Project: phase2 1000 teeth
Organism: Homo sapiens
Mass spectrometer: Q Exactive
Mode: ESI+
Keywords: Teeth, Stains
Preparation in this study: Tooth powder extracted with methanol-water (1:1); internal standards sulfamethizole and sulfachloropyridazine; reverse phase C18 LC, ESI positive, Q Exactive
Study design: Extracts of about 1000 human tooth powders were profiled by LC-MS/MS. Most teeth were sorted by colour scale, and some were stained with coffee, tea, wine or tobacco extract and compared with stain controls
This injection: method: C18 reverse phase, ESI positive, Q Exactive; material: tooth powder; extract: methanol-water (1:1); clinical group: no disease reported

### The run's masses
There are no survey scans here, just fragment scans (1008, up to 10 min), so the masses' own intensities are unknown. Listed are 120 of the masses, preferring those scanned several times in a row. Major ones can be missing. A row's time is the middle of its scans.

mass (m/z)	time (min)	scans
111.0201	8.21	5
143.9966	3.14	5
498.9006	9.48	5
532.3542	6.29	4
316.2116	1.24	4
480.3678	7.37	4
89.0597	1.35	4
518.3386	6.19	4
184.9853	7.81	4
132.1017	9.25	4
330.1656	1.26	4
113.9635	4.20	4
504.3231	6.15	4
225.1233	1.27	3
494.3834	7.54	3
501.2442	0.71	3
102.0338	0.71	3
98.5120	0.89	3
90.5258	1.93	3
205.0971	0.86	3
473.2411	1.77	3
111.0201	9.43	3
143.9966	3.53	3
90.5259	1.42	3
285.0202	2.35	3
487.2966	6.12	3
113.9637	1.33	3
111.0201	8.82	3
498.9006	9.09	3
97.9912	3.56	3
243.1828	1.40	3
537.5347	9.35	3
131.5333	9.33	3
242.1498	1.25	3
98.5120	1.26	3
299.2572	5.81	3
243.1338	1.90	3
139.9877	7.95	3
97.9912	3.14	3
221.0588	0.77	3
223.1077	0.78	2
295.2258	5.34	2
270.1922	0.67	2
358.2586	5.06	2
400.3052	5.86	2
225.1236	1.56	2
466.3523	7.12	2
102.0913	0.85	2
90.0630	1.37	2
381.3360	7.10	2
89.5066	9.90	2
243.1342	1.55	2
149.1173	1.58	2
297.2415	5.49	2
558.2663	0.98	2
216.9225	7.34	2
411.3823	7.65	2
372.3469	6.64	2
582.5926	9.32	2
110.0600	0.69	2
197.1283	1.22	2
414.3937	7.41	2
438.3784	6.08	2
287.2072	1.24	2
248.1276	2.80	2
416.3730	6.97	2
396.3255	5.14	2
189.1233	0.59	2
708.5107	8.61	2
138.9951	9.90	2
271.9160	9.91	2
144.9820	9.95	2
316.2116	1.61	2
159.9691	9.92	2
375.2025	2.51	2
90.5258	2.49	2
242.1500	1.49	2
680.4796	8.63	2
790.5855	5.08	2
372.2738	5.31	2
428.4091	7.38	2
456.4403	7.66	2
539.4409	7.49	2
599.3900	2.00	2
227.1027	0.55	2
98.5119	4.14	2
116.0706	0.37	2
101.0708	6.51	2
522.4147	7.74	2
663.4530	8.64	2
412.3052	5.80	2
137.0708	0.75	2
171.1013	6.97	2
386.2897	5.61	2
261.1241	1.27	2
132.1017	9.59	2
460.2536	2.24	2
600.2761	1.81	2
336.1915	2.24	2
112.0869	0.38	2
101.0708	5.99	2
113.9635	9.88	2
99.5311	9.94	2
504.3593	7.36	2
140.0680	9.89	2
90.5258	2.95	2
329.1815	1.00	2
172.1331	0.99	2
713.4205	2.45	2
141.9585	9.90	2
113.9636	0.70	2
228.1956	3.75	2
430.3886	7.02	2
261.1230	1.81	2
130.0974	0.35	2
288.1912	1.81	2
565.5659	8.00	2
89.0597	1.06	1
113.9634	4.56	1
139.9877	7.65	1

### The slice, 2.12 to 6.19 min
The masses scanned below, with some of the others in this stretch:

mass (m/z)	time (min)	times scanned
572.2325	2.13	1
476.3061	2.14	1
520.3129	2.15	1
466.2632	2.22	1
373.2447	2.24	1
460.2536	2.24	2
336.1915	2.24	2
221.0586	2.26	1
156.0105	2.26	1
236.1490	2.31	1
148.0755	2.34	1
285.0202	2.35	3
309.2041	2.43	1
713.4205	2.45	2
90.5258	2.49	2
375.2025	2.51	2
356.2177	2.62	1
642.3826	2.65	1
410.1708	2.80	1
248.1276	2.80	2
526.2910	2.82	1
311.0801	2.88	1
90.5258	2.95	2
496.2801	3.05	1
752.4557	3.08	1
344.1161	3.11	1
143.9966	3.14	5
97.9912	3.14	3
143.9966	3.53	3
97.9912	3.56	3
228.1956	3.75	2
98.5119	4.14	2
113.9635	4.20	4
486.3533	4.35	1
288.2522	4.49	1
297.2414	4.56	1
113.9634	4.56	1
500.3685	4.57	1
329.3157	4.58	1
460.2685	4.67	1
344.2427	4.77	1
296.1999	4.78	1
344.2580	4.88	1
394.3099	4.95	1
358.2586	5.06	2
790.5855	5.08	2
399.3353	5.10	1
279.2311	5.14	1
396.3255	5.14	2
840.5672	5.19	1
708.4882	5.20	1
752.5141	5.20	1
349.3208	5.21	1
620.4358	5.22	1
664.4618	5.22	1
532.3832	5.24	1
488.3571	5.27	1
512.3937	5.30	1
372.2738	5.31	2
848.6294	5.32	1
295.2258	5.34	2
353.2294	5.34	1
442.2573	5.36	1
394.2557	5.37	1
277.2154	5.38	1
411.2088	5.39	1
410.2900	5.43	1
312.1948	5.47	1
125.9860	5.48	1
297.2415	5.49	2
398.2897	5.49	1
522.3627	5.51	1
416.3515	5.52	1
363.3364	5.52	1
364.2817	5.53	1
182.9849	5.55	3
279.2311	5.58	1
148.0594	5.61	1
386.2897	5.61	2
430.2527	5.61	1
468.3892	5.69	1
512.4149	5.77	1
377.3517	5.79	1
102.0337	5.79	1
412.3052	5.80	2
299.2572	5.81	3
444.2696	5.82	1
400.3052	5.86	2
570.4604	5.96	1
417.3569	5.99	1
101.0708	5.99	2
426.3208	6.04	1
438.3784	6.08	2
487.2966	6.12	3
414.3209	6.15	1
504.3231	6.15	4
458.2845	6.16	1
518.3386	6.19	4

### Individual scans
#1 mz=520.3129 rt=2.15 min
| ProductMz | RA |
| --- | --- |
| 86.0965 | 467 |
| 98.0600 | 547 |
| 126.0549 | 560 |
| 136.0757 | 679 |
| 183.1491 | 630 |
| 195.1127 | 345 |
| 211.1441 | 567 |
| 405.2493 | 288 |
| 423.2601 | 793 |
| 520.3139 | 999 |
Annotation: Likely formula C26H41N5O6 ([M+H]+, ion C26H42N5O6+). Estimated probability 1.00. Likely class: Polypeptides.
Peak assignments: 520.3139 precursor | 423.2601 C21H35N4O5+ (C5H7NO lost) | 405.2493 C21H33N4O4+ | 211.1441 C11H19N2O2+ | 195.1127 C10H15N2O2+ | 183.1491 C10H19N2O+ | 136.0757 C8H10NO+ | 126.0549 C6H8NO2+ | 98.0600 C5H8NO+ | 86.0965 C5H12N+
Candidates for C26H41N5O6 [M+H]+, with the chance of each: CC(C)CC(NC(=O)C1CCCN1C(=O)C1CCCN1C(=O)C1CCCN1)C(=O)N1CCCC1C(=O)O (in silico): 0.08 | CCC(C)C(NC(=O)C1CCCN1C(=O)C1CCCN1C(=O)C1CCCN1)C(=O)N1CCCC1C(=O)O (in silico): 0.03 | something else: 0.89

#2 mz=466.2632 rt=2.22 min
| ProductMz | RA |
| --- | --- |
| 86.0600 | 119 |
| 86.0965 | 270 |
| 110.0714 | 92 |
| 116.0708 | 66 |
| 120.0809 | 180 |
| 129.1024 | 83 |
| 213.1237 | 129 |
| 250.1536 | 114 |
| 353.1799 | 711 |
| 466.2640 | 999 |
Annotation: Fragments with one fitting formula: 129.1024 C6H13N2O+, 120.0809 C8H10N+, 116.0708 C5H10NO2+, 86.0965 C5H12N+, 86.0600 C4H8NO+. Possible markers: 120.0809 (phenylalanine immonium), 86.0965 (leucine or isoleucine immonium).

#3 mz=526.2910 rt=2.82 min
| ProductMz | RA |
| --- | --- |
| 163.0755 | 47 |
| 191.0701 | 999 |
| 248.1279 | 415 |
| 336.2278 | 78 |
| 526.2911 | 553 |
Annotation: Likely formula C29H39N3O6 ([M+H]+, ion C29H40N3O6+). Estimated probability 0.98.
Peak assignments: 526.2911 precursor | 336.2278 C18H30N3O3+ | 248.1279 C14H18NO3+ | 191.0701 C11H11O3+ | 163.0755 C10H11O2+
Candidates for C29H39N3O6 [M+H]+, with the chance of each: COc1ccc(C=CC(=O)NCCCCNCCCNC(=O)C=Cc2ccc(OC)c(OC)c2)cc1OC (in silico): 0.21 | something else: 0.79

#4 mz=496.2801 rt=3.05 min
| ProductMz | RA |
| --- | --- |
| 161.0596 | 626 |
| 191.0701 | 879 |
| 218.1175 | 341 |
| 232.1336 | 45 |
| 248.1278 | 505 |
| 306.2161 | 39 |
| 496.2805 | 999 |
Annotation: Likely formula C28H37N3O5 ([M+H]+, ion C28H38N3O5+). Estimated probability 0.98.
Peak assignments: 496.2805 precursor | 306.2161 C17H28N3O2+ | 248.1278 C14H18NO3+ | 232.1336 C14H18NO2+ | 218.1175 C13H16NO2+ | 191.0701 C11H11O3+ | 161.0596 C10H9O2+

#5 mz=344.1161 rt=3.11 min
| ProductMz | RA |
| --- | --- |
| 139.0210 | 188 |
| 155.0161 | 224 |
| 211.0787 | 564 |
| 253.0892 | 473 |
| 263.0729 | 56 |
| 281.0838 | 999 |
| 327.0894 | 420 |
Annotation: Tentative composition C15H22NO6S+. Estimated probability 0.51.
Peak assignments: 327.0894 C15H19O6S+ (NH3 lost) | 281.0838 C14H17O4S+ (CH5NO2 lost) | 263.0729 C14H15O3S+ | 253.0892 C13H17O3S+ (C2H5NO3 lost) | 211.0787 C11H15O2S+ | 155.0161 C7H7O2S+ | 139.0210 C7H7OS+

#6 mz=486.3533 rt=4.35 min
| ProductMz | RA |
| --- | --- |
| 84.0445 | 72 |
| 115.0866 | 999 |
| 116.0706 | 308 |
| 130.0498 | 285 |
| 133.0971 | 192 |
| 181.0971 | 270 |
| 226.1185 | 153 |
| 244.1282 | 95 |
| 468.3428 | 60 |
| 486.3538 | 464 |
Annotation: Likely formula C25H47N3O6 ([M+H]+, ion C25H48N3O6+). Estimated probability 0.79.
Peak assignments: 486.3538 precursor | 468.3428 C25H46N3O5+ (H2O lost) | 244.1282 C10H18N3O4+ | 226.1185 C10H16N3O3+ | 181.0971 C9H13N2O2+ | 133.0971 C5H13N2O2+ | 130.0498 C5H8NO3+ | 116.0706 C5H10NO2+ | 115.0866 C5H11N2O+ | 84.0445 C4H6NO+
Candidates for C25H47N3O6 [M+H]+, with the chance of each: CCCCCCCCCCCCCCC(=O)NC(CCCN)C(=O)NC(CCC(=O)O)C(=O)O (in silico): 0.11 | something else: 0.89

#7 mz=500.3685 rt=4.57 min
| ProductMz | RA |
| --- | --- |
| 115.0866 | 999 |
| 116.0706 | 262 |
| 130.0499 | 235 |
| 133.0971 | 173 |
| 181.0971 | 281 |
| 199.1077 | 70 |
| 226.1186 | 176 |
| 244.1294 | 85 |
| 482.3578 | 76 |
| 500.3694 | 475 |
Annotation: Likely formula C26H49N3O6 ([M+H]+, ion C26H50N3O6+). Estimated probability 1.00. Likely class: Carboxylic acids and derivatives.
Peak assignments: 500.3694 precursor | 482.3578 C26H48N3O5+ (H2O lost) | 244.1294 C10H18N3O4+ | 226.1186 C10H16N3O3+ | 199.1077 C9H15N2O3+ | 181.0971 C9H13N2O2+ | 133.0971 C5H13N2O2+ | 130.0499 C5H8NO3+ | 116.0706 C5H10NO2+ | 115.0866 C5H11N2O+
Candidates for C26H49N3O6 [M+H]+, with the chance of each: CCCCCCCCCCCCCCCC(=O)NC(CCC(=O)NC(CCCN)C(=O)O)C(=O)O (in silico): 0.17 | CCCCCCCCCCCCCCCC(=O)NCCCC(NC(=O)CCC(N)C(=O)O)C(=O)O (in silico): 0.04 | CCCCCCCCCCCCCCCC(=O)NC(CCC(=O)NCCCC(N)C(=O)O)C(=O)O (in silico): 0.03 | something else: 0.76

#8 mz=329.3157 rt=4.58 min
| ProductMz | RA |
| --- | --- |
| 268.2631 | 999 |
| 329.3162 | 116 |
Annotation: Likely N,N-dimethyl-3-(tetradecanoylamino)propan-1-amine oxide, CCCCCCCCCCCCCC(=O)NCCC[N+](C)(C)[O-] or a close isomer (C19H40N2O2, [M+H]+). Estimated probability 0.71. Likely class: Fatty Acyls.
Peak assignments: 329.3162 precursor | 268.2631 C17H34NO+ (C2H7NO lost)

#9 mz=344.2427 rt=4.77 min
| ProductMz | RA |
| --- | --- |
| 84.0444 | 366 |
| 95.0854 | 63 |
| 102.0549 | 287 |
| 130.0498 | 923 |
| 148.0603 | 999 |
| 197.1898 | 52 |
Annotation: Likely formula C18H33NO5 ([M+H]+, ion C18H34NO5+). Estimated probability 0.99. Likely class: Carboxylic acids and derivatives.
Peak assignments: 197.1898 C13H25O+ | 148.0603 C5H10NO4+ | 130.0498 C5H8NO3+ | 102.0549 C4H8NO2+ | 95.0854 C7H11+ | 84.0444 C4H6NO+

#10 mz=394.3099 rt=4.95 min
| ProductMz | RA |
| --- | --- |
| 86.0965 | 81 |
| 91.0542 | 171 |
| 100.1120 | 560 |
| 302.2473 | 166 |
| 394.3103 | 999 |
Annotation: Likely formula C27H40NO ([M]+, ion C27H40NO+). Estimated probability 0.70.
Peak assignments: 394.3103 precursor | 302.2473 C20H32NO+ (C7H8 lost) | 100.1120 C6H14N+ | 91.0542 C7H7+ | 86.0965 C5H12N+

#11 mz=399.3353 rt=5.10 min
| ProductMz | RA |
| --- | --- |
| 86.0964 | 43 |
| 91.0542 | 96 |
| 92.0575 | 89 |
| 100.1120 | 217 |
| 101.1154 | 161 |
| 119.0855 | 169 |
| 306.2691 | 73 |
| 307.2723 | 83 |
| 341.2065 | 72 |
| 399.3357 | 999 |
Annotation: Fragments with one fitting formula: 119.0855 C9H11+, 100.1120 C6H14N+, 91.0542 C7H7+, 86.0964 C5H12N+. Possible markers: 91.0542 (benzyl or tropylium), 86.0964 (leucine or isoleucine immonium).

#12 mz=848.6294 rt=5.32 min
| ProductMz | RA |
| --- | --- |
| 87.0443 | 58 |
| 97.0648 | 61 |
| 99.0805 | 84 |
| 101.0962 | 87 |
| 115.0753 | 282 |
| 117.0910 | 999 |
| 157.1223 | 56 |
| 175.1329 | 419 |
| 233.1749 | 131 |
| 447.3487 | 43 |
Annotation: [M+NH4]+ of C42H86O15, probably CC(O)COC(C)COC(C)COC(C)COC(C)COC(C)COC(C)COC(C)COC(C)COC(C)COC(C)COC(C)COC(C)COC(C)CO. Estimated probability 0.78. Likely class: Organooxygen compounds.
Peak assignments: 233.1749 C12H25O4+ | 175.1329 C9H19O3+ | 157.1223 C9H17O2+ | 117.0910 C6H13O2+ | 115.0753 C6H11O2+ | 101.0962 C6H13O+ | 99.0805 C6H11O+ | 97.0648 C6H9O+ | 87.0443 C4H7O2+
Candidates for C42H86O15 [M+NH4]+, with the chance of each: CC(O)COC(C)COC(C)COC(C)COC(C)COC(C)COC(C)COC(C)COC(C)COC(C)COC(C)COC(C)COC(C)COC(C)CO: 0.78 | something else: 0.22

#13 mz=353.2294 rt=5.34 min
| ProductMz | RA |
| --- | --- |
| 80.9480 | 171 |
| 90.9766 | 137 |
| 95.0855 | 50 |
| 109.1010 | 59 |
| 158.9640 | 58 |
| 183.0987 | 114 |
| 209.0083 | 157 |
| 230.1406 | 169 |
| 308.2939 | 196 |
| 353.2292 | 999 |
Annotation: Tentative composition C18H34NaO5+. This scan alone may not settle the call.

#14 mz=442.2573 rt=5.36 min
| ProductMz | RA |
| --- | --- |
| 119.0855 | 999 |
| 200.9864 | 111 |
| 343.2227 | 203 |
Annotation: Tentative composition C26H36NO5+. Another ion of the same compound would help confirm this. Estimated probability 0.53.
Peak assignments: 119.0855 C9H11+

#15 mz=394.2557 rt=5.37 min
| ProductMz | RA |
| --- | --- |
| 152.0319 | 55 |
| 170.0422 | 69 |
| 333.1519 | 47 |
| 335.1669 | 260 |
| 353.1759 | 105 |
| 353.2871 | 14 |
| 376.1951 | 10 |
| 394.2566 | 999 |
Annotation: Ion formula C20H37NNaO5+; adduct and structure open. Another ion of the same compound would help confirm this.

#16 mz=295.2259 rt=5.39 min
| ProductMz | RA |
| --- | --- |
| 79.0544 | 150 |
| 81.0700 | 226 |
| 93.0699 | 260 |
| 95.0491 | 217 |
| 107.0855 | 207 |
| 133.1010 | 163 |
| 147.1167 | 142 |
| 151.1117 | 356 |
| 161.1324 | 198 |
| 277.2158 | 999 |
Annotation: Tentatively the lipid FA 18:3;O (C18H30O3, [M+H]+). Estimated probability 0.55.
Peak assignments: 277.2158 C18H29O2+ (H2O lost) | 161.1324 C12H17+ | 151.1117 C10H15O+ | 147.1167 C11H15+ | 133.1010 C10H13+ | 107.0855 C8H11+ | 95.0491 C6H7O+ | 93.0699 C7H9+ | 81.0700 C6H9+ | 79.0544 C6H7+

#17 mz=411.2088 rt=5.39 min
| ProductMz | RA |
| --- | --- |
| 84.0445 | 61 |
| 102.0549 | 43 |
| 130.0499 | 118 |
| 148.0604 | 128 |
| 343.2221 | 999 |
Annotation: Tentative formulas, best first: C18H32N2NaO7+, score 0.10. Fragments with one fitting formula: 130.0499 C5H8NO3+, 84.0445 C4H6NO+.

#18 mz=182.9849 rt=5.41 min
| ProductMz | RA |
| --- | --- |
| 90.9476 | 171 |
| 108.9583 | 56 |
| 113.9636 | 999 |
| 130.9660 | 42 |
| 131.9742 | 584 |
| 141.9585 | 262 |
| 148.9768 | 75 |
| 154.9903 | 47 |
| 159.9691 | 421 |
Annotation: Likely inorganic or metal-containing ion. Estimated probability 0.80.

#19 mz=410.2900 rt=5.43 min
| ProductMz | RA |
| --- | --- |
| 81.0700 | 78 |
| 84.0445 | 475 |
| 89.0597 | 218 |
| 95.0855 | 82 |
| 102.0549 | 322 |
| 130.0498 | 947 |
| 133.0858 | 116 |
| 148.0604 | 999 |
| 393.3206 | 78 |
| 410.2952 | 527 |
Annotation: Fragments with one fitting formula: 133.0858 C6H13O3+, 130.0498 C5H8NO3+, 102.0549 C4H8NO2+, 95.0855 C7H11+, 89.0597 C4H9O2+, 84.0445 C4H6NO+, 81.0700 C6H9+. Possible markers: 89.0597 (polyethylene glycol unit), 84.0445 (glutamate or glutamine fragment).

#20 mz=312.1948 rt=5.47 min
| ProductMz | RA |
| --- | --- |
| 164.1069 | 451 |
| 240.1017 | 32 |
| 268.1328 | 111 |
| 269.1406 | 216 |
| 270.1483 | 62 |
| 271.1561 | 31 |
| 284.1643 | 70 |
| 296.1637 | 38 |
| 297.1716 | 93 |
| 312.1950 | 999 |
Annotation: Tentatively CC1=CC(=O)C(C(C)C)=CC1=Nc1cc(C(C)C)c(O)cc1C or a related isomer (C20H25NO2, [M+H]+). Estimated probability 0.51.
Peak assignments: 312.1950 precursor | 297.1716 C19H23NO2+• | 296.1637 C19H22NO2+ (CH4 lost) | 284.1643 C18H22NO2+ (C2H4 lost) | 270.1483 C17H20NO2+ (C3H6 lost) | 269.1406 C17H19NO2+• | 268.1328 C17H18NO2+ (C3H8 lost) | 240.1017 C15H14NO2+ (C5H12 lost) | 164.1069 C10H14NO+
Candidates for C20H25NO2 [M+H]+, with the chance of each: CC1=CC(=O)C(C(C)C)=CC1=Nc1cc(C(C)C)c(O)cc1C: 0.41 | something else: 0.59

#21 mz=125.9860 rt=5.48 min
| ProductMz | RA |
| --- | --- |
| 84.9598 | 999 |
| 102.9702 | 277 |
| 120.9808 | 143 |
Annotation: Probably not a sample metabolite as such: calcium adduct ion, CaC3H4NO2+. Estimated probability 0.65.

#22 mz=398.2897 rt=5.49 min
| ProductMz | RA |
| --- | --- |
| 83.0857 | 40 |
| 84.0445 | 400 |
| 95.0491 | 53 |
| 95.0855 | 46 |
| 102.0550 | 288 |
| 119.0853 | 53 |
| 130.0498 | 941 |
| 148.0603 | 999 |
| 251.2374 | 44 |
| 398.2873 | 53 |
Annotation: Tentatively the lipid FA 17:1 amide of glutamic acid (C22H39NO5, [M+H]+). Estimated probability 0.53.
Peak assignments: 398.2873 precursor | 251.2374 C17H31O+ | 148.0603 C5H10NO4+ | 130.0498 C5H8NO3+ | 119.0853 C9H11+ | 102.0550 C4H8NO2+ | 95.0855 C7H11+ | 95.0491 C6H7O+ | 84.0445 C4H6NO+ | 83.0857 C6H11+

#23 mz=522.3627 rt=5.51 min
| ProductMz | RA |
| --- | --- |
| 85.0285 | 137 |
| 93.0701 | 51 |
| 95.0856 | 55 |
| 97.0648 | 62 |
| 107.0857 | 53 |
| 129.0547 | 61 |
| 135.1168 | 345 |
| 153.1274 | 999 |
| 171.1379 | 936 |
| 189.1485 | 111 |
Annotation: Likely Rha-C10-C10, CCCCCCCC(CC(=O)O)OC(=O)CC(CCCCCCC)OC1OC(C)C(O)C(O)C1O or a close isomer (C26H48O9, [M+NH4]+). Estimated probability 0.76. Likely class: Fatty Acyls.
Peak assignments: 189.1485 C10H21O3+ | 171.1379 C10H19O2+ | 153.1274 C10H17O+ | 135.1168 C10H15+ | 129.0547 C6H9O3+ | 107.0857 C8H11+ | 97.0648 C6H9O+ | 95.0856 C7H11+ | 93.0701 C7H9+ | 85.0285 C4H5O2+

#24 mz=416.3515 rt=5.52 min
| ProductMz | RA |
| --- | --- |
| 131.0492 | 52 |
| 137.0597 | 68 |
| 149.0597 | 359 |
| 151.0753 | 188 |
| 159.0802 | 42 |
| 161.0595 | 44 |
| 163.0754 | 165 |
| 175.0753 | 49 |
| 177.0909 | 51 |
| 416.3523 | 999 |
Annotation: Ion formula C27H46NO2+; adduct and structure open. Estimated probability 0.97.
Peak assignments: 416.3523 precursor | 177.0909 C11H13O2+ | 175.0753 C11H11O2+ | 163.0754 C10H11O2+ | 161.0595 C10H9O2+ | 159.0802 C11H11O+ | 151.0753 C9H11O2+ | 149.0597 C9H9O2+ | 137.0597 C8H9O2+ | 131.0492 C9H7O+

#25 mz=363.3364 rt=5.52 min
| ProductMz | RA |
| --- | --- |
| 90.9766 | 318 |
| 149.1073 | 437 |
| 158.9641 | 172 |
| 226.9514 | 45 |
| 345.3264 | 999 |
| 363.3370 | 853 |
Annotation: Likely formula C23H42N2O ([M+H]+, ion C23H43N2O+). Estimated probability 0.88.
Peak assignments: 363.3370 precursor | 345.3264 C23H41N2+ (H2O lost) | 149.1073 C9H13N2+

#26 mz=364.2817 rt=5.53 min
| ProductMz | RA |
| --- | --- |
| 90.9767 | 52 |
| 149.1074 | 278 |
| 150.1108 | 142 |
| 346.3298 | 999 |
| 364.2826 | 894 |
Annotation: Ion formula C20H39NNaO3+; adduct and structure open. Another ion of the same compound would help confirm this.

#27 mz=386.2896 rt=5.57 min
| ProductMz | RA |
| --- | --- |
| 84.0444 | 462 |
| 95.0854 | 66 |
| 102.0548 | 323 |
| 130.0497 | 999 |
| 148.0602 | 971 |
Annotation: C21H39NO5, [M+H]+, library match (level 2). SMILES C(CC(NC(=O)CCCCCCCCCCCCCCC)C(=O)O)C(=O)O Branching and double-bond position are not determined by this spectrum.
Peak assignments: 148.0602 C5H10NO4+ | 130.0497 C5H8NO3+ | 102.0548 C4H8NO2+ | 95.0854 C7H11+ | 84.0444 C4H6NO+

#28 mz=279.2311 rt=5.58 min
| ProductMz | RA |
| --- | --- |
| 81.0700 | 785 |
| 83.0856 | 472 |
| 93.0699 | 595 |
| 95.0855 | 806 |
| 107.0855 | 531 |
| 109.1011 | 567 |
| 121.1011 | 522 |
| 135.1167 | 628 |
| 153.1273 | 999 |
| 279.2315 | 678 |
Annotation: Ion formula C18H31O2+; adduct and structure open. Estimated probability 1.00.
Peak assignments: 279.2315 precursor | 153.1273 C10H17O+ | 135.1167 C10H15+ | 121.1011 C9H13+ | 109.1011 C8H13+ | 107.0855 C8H11+ | 95.0855 C7H11+ | 93.0699 C7H9+ | 83.0856 C6H11+ | 81.0700 C6H9+

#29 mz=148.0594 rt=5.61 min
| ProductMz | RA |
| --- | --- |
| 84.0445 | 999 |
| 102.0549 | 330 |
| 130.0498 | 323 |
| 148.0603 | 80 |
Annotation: Likely glutamic acid, NC(CCC(=O)O)C(=O)O or a close isomer (C5H9NO4, [M+H]+). Estimated probability 0.75. Likely class: Carboxylic acids and derivatives.
Peak assignments: 148.0603 precursor | 130.0498 C5H8NO3+ (H2O lost) | 102.0549 C4H8NO2+ (CH2O2 lost) | 84.0445 C4H6NO+ (CH2O2 + H2O lost)
Candidates for C5H9NO4 [M+H]+, with the chance of each: glutamic acid, NC(CCC(=O)O)C(=O)O: 0.47 | something else: 0.53

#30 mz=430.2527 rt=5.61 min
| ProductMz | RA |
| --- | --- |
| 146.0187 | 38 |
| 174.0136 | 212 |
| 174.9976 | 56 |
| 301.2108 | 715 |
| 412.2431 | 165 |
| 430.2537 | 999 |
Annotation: Appears at about the same time as scan 27, and together they fit one molecule, C21H39NO5, as [M+H]+ there and [M+2Na-H]+ here. Without that clue: Neutral losses: H2O to 412.2431, C5H7NO3 to 301.2108.

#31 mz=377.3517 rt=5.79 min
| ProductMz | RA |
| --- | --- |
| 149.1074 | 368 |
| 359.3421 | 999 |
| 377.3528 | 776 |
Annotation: Likely formula C24H44N2O ([M+H]+, ion C24H45N2O+). Estimated probability 0.92.
Peak assignments: 377.3528 precursor | 359.3421 C24H43N2+ (H2O lost) | 149.1074 C9H13N2+

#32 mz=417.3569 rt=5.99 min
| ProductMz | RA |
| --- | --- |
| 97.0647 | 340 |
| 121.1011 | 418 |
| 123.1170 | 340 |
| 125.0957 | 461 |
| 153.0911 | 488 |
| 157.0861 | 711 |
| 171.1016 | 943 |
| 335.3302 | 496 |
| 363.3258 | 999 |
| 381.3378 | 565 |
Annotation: Likely formula C24H48O5 ([M+H]+, ion C24H49O5+). Estimated probability 0.78.
Peak assignments: 381.3378 C24H45O3+ (2 H2O lost) | 363.3258 C24H43O2+ (3 H2O lost) | 335.3302 C23H43O+ | 171.1016 C9H15O3+ | 157.0861 C8H13O3+ | 153.0911 C9H13O2+ | 125.0957 C8H13O+ | 123.1170 C9H15+ | 121.1011 C9H13+ | 97.0647 C6H9O+

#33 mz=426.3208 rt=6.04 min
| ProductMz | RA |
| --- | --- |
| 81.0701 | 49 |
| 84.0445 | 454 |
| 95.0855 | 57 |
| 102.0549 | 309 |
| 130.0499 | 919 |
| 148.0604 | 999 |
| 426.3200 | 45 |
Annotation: Likely formula C24H43NO5 ([M+H]+, ion C24H44NO5+). Estimated probability 1.00. Likely class: Carboxylic acids and derivatives.
Peak assignments: 426.3200 precursor | 148.0604 C5H10NO4+ | 130.0499 C5H8NO3+ | 102.0549 C4H8NO2+ | 95.0855 C7H11+ | 84.0445 C4H6NO+ | 81.0701 C6H9+

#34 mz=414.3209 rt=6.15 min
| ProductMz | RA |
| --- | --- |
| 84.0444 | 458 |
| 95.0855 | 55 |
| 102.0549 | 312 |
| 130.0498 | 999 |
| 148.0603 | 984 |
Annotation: C23H43NO5, seen as [M+H]+. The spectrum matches Glu-C18:0, CCCCCCCCCCCCCCCCCC(=O)NC(CCC(=O)O)C(=O)O (MSI level 2). Chain, branch and double-bond positions are not determined.
Peak assignments: 148.0603 C5H10NO4+ | 130.0498 C5H8NO3+ | 102.0549 C4H8NO2+ | 95.0855 C7H11+ | 84.0444 C4H6NO+

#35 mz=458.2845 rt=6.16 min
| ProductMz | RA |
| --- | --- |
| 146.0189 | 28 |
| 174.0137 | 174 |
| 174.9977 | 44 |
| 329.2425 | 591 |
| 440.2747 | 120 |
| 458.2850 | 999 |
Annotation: Elutes with scan 34, and the two masses fit one molecule, C23H43NO5, as [M+H]+ there and [M+2Na-H]+ here. Without that clue: Tentative formulas, best first: C22H40N3O7+, score 0.56. Top candidate: [M+H]+ of C22H39N3O7. Assuming C22H40N3O7+: fragments: 440.2747 C22H38N3O6+, 329.2425 C17H33N2O4+, 174.9977 C4H3N2O6+, 174.0137 C4H4N3O5+, 146.0189 C3H4N3O4+. Neutral losses: H2O to 440.2747, C5H7NO3 to 329.2425.

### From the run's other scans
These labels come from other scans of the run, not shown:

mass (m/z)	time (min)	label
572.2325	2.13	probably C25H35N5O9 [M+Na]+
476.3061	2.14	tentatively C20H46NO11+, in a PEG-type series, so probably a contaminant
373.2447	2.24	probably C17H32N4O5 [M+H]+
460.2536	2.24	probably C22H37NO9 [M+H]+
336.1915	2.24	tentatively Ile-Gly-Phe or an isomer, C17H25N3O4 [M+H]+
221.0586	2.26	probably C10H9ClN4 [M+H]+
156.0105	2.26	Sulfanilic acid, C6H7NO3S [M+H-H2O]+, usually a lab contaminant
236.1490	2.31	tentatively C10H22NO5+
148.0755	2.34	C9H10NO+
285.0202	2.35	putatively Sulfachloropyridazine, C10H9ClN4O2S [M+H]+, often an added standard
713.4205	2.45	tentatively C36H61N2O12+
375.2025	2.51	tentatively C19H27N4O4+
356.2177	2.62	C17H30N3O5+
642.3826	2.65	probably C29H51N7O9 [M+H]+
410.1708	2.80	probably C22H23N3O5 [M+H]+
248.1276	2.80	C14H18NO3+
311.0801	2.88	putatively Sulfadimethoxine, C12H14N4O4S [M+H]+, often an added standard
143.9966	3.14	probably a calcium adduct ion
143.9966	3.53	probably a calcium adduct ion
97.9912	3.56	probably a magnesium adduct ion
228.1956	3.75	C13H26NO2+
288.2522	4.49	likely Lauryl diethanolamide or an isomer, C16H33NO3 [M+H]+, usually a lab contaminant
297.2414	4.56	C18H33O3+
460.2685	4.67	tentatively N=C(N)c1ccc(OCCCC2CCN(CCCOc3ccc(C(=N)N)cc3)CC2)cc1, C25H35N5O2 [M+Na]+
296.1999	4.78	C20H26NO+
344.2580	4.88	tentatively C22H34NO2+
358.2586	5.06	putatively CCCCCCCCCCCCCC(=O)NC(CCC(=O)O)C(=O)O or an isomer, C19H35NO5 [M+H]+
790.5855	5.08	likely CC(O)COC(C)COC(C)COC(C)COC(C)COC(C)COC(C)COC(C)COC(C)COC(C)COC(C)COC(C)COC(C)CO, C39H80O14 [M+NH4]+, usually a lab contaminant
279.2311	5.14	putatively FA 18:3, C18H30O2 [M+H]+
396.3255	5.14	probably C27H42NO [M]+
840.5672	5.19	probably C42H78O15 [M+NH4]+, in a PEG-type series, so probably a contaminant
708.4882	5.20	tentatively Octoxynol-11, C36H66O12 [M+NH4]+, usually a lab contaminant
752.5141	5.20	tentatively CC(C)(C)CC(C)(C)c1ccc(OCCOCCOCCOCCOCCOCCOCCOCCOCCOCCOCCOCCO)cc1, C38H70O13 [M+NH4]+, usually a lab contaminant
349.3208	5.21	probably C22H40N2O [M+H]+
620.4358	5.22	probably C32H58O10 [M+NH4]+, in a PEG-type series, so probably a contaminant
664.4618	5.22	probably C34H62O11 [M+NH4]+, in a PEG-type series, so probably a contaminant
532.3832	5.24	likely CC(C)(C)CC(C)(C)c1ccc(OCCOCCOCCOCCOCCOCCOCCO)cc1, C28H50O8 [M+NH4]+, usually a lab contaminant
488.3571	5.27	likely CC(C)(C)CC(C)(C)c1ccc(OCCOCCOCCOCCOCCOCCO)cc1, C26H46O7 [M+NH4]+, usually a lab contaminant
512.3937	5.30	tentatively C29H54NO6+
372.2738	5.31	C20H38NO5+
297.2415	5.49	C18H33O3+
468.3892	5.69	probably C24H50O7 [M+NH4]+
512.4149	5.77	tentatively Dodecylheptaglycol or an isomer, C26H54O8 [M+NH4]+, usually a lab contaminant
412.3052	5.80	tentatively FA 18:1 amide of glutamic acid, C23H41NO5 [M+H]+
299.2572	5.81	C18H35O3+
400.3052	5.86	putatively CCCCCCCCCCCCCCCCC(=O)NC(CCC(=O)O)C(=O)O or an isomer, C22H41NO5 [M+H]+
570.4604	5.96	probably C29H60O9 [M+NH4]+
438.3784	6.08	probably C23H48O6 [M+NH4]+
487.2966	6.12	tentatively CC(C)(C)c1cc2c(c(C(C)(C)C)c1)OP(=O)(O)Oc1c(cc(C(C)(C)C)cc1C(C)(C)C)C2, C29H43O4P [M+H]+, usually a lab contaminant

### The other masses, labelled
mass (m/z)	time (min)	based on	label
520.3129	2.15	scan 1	probably C26H41N5O6 [M+H]+
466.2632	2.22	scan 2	not assigned
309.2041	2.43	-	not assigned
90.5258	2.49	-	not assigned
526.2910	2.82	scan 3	probably C29H39N3O6 [M+H]+
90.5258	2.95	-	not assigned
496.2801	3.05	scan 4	probably C28H37N3O5 [M+H]+
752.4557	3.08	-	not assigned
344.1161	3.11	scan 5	tentatively C15H22NO6S+
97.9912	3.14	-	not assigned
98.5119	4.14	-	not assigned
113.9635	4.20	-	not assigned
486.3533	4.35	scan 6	probably C25H47N3O6 [M+H]+
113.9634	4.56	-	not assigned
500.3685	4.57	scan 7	probably C26H49N3O6 [M+H]+
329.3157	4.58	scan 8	likely N,N-dimethyl-3-(tetradecanoylamino)propan-1-amine oxide or an isomer, C19H40N2O2 [M+H]+, usually a lab contaminant
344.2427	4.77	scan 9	probably C18H33NO5 [M+H]+
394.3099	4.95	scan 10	probably C27H40NO [M]+
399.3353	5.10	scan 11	not assigned
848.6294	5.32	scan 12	likely CC(O)COC(C)COC(C)COC(C)COC(C)COC(C)COC(C)COC(C)COC(C)COC(C)COC(C)COC(C)COC(C)COC(C)CO, C42H86O15 [M+NH4]+, usually a lab contaminant
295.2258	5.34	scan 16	tentatively FA 18:3;O, C18H30O3 [M+H]+
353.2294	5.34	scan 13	tentatively C18H34NaO5+
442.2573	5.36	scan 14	tentatively C26H36NO5+
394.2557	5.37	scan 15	probably C20H37NNaO5+
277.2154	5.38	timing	probably [M+H-H2O]+ of the molecule that gives 295.2258 (tentatively FA 18:3;O)
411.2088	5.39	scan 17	not assigned
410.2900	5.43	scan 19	not assigned
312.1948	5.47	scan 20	tentatively CC1=CC(=O)C(C(C)C)=CC1=Nc1cc(C(C)C)c(O)cc1C or an isomer, C20H25NO2 [M+H]+
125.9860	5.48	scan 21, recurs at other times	probably a calcium adduct ion (perhaps background, or a peak's tail)
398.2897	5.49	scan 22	tentatively FA 17:1 amide of glutamic acid, C22H39NO5 [M+H]+
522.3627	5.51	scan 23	likely Rha-C10-C10 or an isomer, C26H48O9 [M+NH4]+
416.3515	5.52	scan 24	C27H46NO2+
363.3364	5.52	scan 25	probably C23H42N2O [M+H]+
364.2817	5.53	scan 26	probably C20H39NNaO3+
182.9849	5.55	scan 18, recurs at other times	probably an inorganic or metal-containing ion (perhaps background, or a peak's tail)
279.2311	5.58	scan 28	C18H31O2+
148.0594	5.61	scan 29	likely glutamic acid or an isomer, C5H9NO4 [M+H]+
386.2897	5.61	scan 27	putatively CCCCCCCCCCCCCCCC(=O)NC(CCC(=O)O)C(=O)O or an isomer, C21H39NO5 [M+H]+
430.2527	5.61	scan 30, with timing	probably [M+2Na-H]+ of the molecule that gives 386.2897 (putatively CCCCCCCCCCCCCCCC(=O)NC(CCC(=O)O)C(=O)O or an isomer)
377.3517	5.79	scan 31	probably C24H44N2O [M+H]+
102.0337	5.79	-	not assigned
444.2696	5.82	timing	probably [M+2Na-H]+ of the molecule that gives 400.3052 (putatively CCCCCCCCCCCCCCCCC(=O)NC(CCC(=O)O)C(=O)O or an isomer)
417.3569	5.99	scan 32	probably C24H48O5 [M+H]+
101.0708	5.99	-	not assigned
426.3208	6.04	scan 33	probably C24H43NO5 [M+H]+
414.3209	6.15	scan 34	putatively Glu-C18:0 or an isomer, C23H43NO5 [M+H]+
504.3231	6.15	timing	probably [M+NH4]+ of the molecule that gives 487.2966 (C29H43O4P), usually a lab contaminant
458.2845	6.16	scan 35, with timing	probably [M+2Na-H]+ of the molecule that gives 414.3209 (putatively Glu-C18:0 or an isomer)
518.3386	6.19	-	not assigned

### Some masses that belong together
- At 5.34 min, 2 masses probably come from one molecule, tentatively FA 18:3;O (C18H30O3): 295.2258 [M+H]+ and 277.2154 [M+H-H2O]+.
- At 5.61 min, 2 masses probably come from one molecule, putatively CCCCCCCCCCCCCCCC(=O)NC(CCC(=O)O)C(=O)O or an isomer (C21H39NO5): 386.2897 [M+H]+ and 430.2527 [M+2Na-H]+.
- At 5.86 min, 2 masses probably come from one molecule, putatively CCCCCCCCCCCCCCCCC(=O)NC(CCC(=O)O)C(=O)O or an isomer (C22H41NO5): 400.3052 [M+H]+ and 444.2696 [M+2Na-H]+.
- At 6.12 min, 2 masses probably come from one molecule, tentatively CC(C)(C)c1cc2c(c(C(C)(C)C)c1)OP(=O)(O)Oc1c(cc(C(C)(C)C)cc1C(C)(C)C)C2 (C29H43O4P), usually a lab contaminant: 487.2966 [M+H]+ and 504.3231 [M+NH4]+.
- At 6.15 min, 2 masses probably come from one molecule, putatively Glu-C18:0 or an isomer (C23H43NO5): 414.3209 [M+H]+ and 458.2845 [M+2Na-H]+.